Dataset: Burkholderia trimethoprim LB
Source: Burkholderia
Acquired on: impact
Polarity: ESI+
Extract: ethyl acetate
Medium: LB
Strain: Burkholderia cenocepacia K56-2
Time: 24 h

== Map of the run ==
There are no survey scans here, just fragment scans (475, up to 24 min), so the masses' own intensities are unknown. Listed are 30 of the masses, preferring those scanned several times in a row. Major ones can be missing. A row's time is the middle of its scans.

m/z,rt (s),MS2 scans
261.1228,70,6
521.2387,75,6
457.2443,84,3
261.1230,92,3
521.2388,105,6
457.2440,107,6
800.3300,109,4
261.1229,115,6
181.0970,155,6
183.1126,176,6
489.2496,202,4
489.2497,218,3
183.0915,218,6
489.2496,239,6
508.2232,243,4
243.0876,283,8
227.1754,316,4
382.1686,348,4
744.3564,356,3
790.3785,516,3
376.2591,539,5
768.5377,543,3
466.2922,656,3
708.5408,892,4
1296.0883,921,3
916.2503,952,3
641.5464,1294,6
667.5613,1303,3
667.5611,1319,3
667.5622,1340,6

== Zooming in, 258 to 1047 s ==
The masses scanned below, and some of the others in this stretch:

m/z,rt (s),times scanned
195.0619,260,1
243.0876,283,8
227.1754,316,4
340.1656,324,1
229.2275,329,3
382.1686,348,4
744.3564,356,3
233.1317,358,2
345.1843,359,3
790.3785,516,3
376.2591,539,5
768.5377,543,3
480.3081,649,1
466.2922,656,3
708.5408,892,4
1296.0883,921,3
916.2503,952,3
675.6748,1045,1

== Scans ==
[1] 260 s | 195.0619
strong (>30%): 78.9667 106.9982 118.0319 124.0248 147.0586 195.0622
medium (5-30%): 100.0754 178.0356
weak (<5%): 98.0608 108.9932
The ion is C6H15N2OS2+.
Annotated peaks: 195.0622 C6H15N2OS2+ (precursor); 178.0356 C6H12NOS2+ (NH3 lost); 147.0586 C5H11N2OS+ (CH4S lost); 124.0248 C3H10NS2+ (C3H5NO lost); 118.0319 C4H8NOS+ (C2H7NS lost); 106.9982 C3H7S2+ (C3H8N2O lost); 100.0754 C5H10NO+ (CH5NS2 lost); 98.0608 C5H8NO+; 78.9667 CH3S2+

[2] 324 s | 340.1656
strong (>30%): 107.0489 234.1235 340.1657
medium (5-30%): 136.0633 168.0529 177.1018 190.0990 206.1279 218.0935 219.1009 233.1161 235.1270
Likely formula C19H21N3O3 ([M+H]+, ion C19H22N3O3+).
Annotated peaks: 340.1657 C19H22N3O3+ (precursor); 234.1235 C12H16N3O2+; 233.1161 C14H17O3+; 219.1009 C13H15O3+; 206.1279 C11H16N3O+; 177.1018 C10H13N2O+; 107.0489 C7H7O+

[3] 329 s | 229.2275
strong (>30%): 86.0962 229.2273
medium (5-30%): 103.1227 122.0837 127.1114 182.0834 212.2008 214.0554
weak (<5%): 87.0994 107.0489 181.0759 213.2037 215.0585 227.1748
Likely formula C13H28N2O ([M+H]+, ion C13H29N2O+). Likely class: Carboximidic acids and derivatives.
Candidates for C13H28N2O [M+H]+, with the chance of each: N-(5-aminopentyl)octanamide, CCCCCCCC(=O)NCCCCCN (in silico) (16%); something else (84%)
Annotated peaks: 229.2273 C13H29N2O+ (precursor); 212.2008 C13H26NO+ (NH3 lost); 127.1114 C8H15O+; 103.1227 C5H15N2+; 86.0962 C5H12N+

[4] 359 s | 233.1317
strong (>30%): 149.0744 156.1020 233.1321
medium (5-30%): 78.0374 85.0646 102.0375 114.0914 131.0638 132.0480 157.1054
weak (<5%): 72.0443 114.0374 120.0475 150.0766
Likely formula C10H20N2O2S ([M+H]+, ion C10H21N2O2S+). Likely class: Carboxylic acids and derivatives.
Candidates for C10H20N2O2S [M+H]+, with the chance of each: CCC(C)C(=O)NCCC(=O)NCCS (in silico) (15%); something else (85%)
Annotated peaks: 233.1321 C10H21N2O2S+ (precursor); 156.1020 C8H14NO2+ (C2H7NS lost); 149.0744 C5H13N2OS+ (C5H8O lost); 132.0480 C5H10NOS+; 131.0638 C5H11N2S+; 114.0914 C6H12NO+; 114.0374 C5H8NS+; 102.0375 C4H8NS+; 85.0646 C5H9O+; 78.0374 C2H8NS+; 72.0443 C3H6NO+

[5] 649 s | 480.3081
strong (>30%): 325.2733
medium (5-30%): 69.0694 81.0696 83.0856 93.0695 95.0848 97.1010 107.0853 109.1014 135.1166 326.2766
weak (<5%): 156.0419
The ion is C23H47NO7P+. Likely class: Glycerophospholipids.
Annotated peaks: 325.2733 C20H37O3+; 156.0419 C3H11NO4P+; 135.1166 C10H15+; 109.1014 C8H13+; 107.0853 C8H11+; 97.1010 C7H13+; 95.0848 C7H11+; 93.0695 C7H9+; 83.0856 C6H11+; 81.0696 C6H9+; 69.0694 C5H9+

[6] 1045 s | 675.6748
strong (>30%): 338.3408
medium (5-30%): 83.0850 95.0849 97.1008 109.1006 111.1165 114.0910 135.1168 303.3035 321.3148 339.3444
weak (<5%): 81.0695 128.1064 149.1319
The ion is C44H87N2O2+. Likely class: Fatty Acyls.
Annotated peaks: 338.3408 C22H44NO+; 321.3148 C22H41O+; 303.3035 C22H39+; 149.1319 C11H17+; 135.1168 C10H15+; 128.1064 C7H14NO+; 114.0910 C6H12NO+; 111.1165 C8H15+; 109.1006 C8H13+; 97.1008 C7H13+; 95.0849 C7H11+; 83.0850 C6H11+; 81.0695 C6H9+

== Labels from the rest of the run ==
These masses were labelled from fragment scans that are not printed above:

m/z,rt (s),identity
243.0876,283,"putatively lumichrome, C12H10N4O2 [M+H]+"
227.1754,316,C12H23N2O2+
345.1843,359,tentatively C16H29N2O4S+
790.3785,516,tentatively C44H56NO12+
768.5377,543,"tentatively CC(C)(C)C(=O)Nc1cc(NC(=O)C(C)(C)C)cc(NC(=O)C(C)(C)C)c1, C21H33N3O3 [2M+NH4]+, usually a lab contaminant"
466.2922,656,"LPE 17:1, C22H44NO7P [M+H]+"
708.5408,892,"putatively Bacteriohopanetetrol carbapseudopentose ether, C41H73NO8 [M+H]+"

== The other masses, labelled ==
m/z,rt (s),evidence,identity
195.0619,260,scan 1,C6H15N2OS2+
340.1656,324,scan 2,probably C19H21N3O3 [M+H]+
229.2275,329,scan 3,probably C13H28N2O [M+H]+
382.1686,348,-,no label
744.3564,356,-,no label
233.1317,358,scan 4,probably C10H20N2O2S [M+H]+
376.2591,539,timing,"probably [M+H]+ of the molecule that gives 768.5377 (C21H33N3O3), usually a lab contaminant"
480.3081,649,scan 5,C23H47NO7P+
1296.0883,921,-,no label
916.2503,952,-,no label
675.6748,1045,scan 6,C44H87N2O2+

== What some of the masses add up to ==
- At 543 s, 2 masses probably come from one molecule, tentatively CC(C)(C)C(=O)Nc1cc(NC(=O)C(C)(C)C)cc(NC(=O)C(C)(C)C)c1 (C21H33N3O3), usually a lab contaminant: 768.5377 [2M+NH4]+ and 376.2591 [M+H]+.